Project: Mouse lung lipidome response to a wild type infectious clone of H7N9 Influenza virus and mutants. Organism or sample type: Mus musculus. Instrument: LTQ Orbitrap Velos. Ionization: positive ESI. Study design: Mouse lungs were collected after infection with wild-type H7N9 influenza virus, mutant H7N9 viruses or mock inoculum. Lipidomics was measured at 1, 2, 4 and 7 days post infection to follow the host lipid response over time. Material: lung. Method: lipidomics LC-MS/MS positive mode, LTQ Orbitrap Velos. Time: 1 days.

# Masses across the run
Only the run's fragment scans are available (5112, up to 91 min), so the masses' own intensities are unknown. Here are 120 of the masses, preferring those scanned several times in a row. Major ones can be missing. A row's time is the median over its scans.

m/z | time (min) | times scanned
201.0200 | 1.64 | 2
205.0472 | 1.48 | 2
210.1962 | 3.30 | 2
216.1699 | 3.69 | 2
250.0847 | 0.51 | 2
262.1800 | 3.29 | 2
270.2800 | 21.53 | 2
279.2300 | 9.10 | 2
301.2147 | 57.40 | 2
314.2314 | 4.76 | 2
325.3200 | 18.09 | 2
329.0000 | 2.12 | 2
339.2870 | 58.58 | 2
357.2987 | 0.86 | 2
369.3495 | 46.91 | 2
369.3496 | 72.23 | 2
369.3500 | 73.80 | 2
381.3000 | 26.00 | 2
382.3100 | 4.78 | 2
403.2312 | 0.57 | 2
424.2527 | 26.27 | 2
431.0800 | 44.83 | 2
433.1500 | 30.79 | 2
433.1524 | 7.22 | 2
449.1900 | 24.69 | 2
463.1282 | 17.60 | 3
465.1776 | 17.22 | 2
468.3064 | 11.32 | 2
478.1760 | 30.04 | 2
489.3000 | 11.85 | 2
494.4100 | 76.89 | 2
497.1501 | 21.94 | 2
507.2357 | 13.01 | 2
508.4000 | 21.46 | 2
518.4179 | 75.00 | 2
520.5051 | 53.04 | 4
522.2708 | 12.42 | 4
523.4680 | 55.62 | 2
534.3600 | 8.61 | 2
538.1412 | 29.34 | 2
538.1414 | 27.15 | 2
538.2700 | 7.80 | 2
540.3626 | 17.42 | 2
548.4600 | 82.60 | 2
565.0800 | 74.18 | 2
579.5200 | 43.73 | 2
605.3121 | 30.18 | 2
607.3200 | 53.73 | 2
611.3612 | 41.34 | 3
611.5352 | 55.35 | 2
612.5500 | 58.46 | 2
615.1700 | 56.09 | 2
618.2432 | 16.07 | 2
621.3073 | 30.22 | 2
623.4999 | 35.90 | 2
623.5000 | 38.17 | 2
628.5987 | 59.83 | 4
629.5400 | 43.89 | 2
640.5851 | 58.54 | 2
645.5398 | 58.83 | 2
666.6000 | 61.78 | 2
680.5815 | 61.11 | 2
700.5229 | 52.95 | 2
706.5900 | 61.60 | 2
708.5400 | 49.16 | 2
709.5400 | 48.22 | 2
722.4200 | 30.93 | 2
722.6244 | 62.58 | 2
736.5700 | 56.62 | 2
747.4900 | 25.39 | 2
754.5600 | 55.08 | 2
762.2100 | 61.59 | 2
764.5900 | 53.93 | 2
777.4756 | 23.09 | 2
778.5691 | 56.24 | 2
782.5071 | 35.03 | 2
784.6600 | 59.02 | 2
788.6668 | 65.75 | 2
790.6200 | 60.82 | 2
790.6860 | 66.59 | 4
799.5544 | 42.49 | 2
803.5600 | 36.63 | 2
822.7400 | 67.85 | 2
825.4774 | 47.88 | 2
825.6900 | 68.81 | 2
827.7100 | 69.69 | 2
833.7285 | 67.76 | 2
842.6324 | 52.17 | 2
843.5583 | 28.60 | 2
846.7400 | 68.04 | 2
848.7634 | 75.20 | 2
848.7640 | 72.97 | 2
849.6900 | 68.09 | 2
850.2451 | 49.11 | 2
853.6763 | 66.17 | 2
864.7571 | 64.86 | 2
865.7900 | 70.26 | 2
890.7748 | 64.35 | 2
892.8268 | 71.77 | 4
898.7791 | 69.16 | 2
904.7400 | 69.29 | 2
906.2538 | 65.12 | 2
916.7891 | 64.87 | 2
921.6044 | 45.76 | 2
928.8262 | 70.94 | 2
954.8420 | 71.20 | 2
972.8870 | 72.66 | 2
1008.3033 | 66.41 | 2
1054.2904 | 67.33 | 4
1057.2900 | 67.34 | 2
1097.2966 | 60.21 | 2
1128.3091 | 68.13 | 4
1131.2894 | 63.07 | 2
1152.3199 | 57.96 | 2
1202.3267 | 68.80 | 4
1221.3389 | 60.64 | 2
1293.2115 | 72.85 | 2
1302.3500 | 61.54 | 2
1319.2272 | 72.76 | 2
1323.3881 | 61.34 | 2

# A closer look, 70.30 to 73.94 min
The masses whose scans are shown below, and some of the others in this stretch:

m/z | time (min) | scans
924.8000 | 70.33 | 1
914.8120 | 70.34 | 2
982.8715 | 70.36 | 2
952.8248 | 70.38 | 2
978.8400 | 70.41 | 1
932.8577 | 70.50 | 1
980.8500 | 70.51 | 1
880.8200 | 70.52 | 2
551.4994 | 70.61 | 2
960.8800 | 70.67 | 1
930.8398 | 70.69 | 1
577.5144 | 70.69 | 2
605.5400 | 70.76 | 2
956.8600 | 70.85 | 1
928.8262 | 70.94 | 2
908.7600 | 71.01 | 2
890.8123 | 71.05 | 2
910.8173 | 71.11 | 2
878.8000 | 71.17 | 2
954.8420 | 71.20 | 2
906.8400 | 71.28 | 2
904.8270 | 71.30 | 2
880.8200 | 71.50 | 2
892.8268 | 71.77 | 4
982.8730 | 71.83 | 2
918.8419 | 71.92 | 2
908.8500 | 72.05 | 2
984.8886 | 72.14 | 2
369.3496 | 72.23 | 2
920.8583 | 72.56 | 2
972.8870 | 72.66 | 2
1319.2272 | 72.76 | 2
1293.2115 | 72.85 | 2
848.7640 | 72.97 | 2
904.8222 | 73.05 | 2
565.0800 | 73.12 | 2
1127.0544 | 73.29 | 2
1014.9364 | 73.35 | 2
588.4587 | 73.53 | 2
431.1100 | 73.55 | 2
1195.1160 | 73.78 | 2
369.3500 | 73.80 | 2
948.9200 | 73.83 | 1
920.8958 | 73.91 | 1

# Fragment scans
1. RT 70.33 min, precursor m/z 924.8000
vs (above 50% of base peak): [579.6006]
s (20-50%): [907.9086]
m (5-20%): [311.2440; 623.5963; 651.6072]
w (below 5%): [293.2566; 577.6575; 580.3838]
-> The ion is C59H106NO6+. This scan alone may not settle the call.

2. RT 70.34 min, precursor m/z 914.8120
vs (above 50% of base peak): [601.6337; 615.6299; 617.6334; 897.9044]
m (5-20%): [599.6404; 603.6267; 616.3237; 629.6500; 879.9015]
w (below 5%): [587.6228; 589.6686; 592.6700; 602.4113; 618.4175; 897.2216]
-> Best ion formula, uncertain: C58H108NO6+.

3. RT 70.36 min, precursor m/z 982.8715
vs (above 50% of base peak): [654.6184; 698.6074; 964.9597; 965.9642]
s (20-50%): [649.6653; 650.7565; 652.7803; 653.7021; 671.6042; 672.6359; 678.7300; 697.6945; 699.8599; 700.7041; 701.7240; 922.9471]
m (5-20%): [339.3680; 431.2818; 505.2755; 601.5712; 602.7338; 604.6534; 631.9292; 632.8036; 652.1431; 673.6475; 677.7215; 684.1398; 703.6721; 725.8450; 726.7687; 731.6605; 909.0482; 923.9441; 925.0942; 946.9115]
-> Assigned product ions: 698.6074 C45H80NO4+, 673.6475 C45H85O3+, 654.6184 C44H80NO2+, 601.5712 C37H77O5+. Best ion formula, uncertain: C63H116NO6+.

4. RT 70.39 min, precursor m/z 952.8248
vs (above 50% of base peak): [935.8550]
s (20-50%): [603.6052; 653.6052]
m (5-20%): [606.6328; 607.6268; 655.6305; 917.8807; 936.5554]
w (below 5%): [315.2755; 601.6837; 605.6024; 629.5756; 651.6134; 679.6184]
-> Best ion formula, uncertain: C61H110NO6+. This scan alone may not settle the call. Much of the strong signal is not assigned to this ion.

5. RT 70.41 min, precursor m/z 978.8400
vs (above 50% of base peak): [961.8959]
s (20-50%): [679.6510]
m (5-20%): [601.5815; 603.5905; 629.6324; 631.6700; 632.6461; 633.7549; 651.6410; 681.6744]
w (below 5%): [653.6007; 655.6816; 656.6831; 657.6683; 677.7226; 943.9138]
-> The ion is C63H112NO6+. This scan alone may not settle the call. Much of the strong signal is not assigned to this ion.

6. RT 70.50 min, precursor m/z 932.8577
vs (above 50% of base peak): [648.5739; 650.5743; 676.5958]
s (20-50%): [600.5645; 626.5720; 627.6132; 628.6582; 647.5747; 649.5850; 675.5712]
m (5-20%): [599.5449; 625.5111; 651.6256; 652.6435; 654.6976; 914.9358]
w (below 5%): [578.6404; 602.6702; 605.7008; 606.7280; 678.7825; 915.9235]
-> Assigned ions: 651.6256 C42H83O4+, 626.5720 C38H76NO5+. Best ion formula, uncertain: C59H114NO6+.

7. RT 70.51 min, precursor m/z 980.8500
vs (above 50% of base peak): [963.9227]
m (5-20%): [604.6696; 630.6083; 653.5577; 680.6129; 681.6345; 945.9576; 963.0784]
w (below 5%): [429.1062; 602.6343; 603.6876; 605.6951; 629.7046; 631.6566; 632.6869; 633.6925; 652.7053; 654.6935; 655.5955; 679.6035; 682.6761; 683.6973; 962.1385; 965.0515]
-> Best ion formula, uncertain: C63H112NO6+. The selected precursor is its M+2 isotope peak.

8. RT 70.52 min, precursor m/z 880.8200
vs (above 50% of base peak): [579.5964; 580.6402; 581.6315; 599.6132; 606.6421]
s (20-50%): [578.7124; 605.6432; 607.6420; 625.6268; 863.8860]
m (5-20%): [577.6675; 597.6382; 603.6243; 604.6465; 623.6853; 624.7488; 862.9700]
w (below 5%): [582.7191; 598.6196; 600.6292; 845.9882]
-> Best ion formula, uncertain: C55H108NO6+. The selected precursor is its M+2 isotope peak.

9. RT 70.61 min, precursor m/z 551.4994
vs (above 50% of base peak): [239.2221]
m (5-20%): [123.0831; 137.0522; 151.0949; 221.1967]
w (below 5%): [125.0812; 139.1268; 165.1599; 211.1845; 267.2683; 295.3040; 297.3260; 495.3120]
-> The ion is C35H67O4+. This scan alone may not settle the call.

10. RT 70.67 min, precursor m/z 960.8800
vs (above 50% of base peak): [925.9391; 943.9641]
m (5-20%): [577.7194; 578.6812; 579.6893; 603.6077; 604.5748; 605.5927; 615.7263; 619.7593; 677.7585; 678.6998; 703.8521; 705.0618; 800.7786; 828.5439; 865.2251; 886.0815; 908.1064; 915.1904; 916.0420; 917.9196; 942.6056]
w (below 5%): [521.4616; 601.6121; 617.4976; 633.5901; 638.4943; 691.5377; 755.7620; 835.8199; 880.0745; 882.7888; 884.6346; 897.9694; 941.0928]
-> Best ion formula, uncertain: C61H116NO6+. The selected precursor is its M+2 isotope peak.

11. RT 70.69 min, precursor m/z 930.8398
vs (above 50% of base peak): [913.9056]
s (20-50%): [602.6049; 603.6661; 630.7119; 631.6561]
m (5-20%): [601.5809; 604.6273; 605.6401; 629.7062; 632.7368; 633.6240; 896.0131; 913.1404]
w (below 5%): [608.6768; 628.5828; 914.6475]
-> Best ion formula, uncertain: C59H112NO6+. This scan alone may not settle the call.

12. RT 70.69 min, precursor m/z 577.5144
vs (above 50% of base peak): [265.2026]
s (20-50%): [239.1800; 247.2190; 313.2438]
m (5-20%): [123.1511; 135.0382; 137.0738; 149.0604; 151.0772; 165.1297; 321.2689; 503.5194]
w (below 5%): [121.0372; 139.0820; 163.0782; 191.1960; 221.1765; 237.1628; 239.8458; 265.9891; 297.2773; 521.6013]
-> The ion is C37H69O4+. This scan alone may not settle the call. Much of the strong signal is not assigned to this ion.

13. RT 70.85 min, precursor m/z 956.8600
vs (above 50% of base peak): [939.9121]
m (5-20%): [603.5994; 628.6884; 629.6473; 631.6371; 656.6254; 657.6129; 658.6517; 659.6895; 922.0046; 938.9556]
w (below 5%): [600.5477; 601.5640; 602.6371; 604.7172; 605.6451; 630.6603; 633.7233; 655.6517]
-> Fragments: 657.6129 C44H81O3+, 631.6371 C43H83O2+. Best ion formula, uncertain: C61H114NO6+. Much of the strong signal is not assigned to this ion.

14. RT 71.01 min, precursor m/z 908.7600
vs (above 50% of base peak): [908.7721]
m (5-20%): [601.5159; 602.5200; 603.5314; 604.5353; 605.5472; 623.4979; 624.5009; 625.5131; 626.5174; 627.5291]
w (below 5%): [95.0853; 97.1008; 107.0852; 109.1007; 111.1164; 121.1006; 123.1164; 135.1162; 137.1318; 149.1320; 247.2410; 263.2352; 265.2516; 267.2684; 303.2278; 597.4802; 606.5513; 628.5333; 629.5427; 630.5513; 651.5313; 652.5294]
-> Small ions: 135.1162 C10H15+, 123.1164 C9H15+, 121.1006 C9H13+, 109.1007 C8H13+, 95.0853 C7H11+.

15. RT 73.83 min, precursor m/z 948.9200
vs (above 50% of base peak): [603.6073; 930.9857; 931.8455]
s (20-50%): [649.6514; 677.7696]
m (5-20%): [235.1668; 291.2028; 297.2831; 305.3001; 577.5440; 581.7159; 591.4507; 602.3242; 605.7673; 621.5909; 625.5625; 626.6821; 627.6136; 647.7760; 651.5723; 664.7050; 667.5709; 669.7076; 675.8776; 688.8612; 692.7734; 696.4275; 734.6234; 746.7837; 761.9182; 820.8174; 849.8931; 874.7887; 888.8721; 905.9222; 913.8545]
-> Best ion formula, uncertain: C61H120NO5+. The selected precursor is its M+2 isotope peak.

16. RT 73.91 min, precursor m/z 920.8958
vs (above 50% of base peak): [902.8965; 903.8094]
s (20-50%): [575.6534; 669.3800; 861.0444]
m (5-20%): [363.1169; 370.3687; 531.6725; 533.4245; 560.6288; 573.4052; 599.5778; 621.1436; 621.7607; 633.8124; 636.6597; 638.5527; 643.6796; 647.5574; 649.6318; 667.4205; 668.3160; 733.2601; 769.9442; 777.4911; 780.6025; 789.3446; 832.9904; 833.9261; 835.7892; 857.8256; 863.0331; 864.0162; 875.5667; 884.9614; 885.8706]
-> Assigned product ions: 857.8256 C57H109O4+, 636.6597 C42H86NO2+. Best ion formula, uncertain: C59H118NO5+.

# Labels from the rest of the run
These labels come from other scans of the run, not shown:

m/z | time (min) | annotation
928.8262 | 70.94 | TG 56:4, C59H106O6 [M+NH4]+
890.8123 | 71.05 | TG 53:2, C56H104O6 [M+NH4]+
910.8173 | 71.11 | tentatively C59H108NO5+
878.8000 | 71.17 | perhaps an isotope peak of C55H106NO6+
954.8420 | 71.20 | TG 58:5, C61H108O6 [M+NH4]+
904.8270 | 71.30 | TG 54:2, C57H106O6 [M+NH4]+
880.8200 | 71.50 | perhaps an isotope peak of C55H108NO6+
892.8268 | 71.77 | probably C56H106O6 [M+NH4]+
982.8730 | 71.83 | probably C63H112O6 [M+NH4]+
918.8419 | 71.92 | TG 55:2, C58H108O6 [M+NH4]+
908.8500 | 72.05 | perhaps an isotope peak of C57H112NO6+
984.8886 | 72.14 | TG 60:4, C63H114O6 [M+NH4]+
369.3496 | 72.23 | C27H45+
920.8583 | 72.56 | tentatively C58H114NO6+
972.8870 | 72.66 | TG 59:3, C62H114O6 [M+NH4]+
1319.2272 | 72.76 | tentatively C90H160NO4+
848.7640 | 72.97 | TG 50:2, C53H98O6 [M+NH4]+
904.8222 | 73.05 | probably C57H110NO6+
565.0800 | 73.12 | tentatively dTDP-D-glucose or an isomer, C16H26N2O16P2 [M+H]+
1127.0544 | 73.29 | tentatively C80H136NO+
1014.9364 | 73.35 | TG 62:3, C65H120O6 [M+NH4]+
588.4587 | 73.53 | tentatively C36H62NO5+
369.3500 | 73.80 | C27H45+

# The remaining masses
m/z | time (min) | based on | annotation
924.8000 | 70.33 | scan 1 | probably C59H106NO6+
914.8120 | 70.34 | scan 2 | tentatively C58H108NO6+
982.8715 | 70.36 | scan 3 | tentatively C63H116NO6+
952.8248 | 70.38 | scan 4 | tentatively C61H110NO6+ (the spectrum may be mixed)
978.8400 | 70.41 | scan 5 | probably C63H112NO6+ (the spectrum may be mixed)
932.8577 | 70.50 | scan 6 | tentatively C59H114NO6+
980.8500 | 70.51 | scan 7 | perhaps an isotope peak of C63H112NO6+
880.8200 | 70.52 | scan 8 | perhaps an isotope peak of C55H108NO6+
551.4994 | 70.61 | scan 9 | probably C35H67O4+
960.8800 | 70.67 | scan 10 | perhaps an isotope peak of C61H116NO6+
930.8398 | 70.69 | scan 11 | tentatively C59H112NO6+
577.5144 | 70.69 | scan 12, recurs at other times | probably C37H69O4+ (the spectrum may be mixed) (perhaps background, or a peak's tail)
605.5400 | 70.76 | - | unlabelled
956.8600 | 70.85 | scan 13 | tentatively C61H114NO6+ (the spectrum may be mixed)
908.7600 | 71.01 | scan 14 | unlabelled
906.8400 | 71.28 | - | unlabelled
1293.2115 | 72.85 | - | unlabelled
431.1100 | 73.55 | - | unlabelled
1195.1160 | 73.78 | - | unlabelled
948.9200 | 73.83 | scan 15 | perhaps an isotope peak of C61H120NO5+
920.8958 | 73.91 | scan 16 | tentatively C59H118NO5+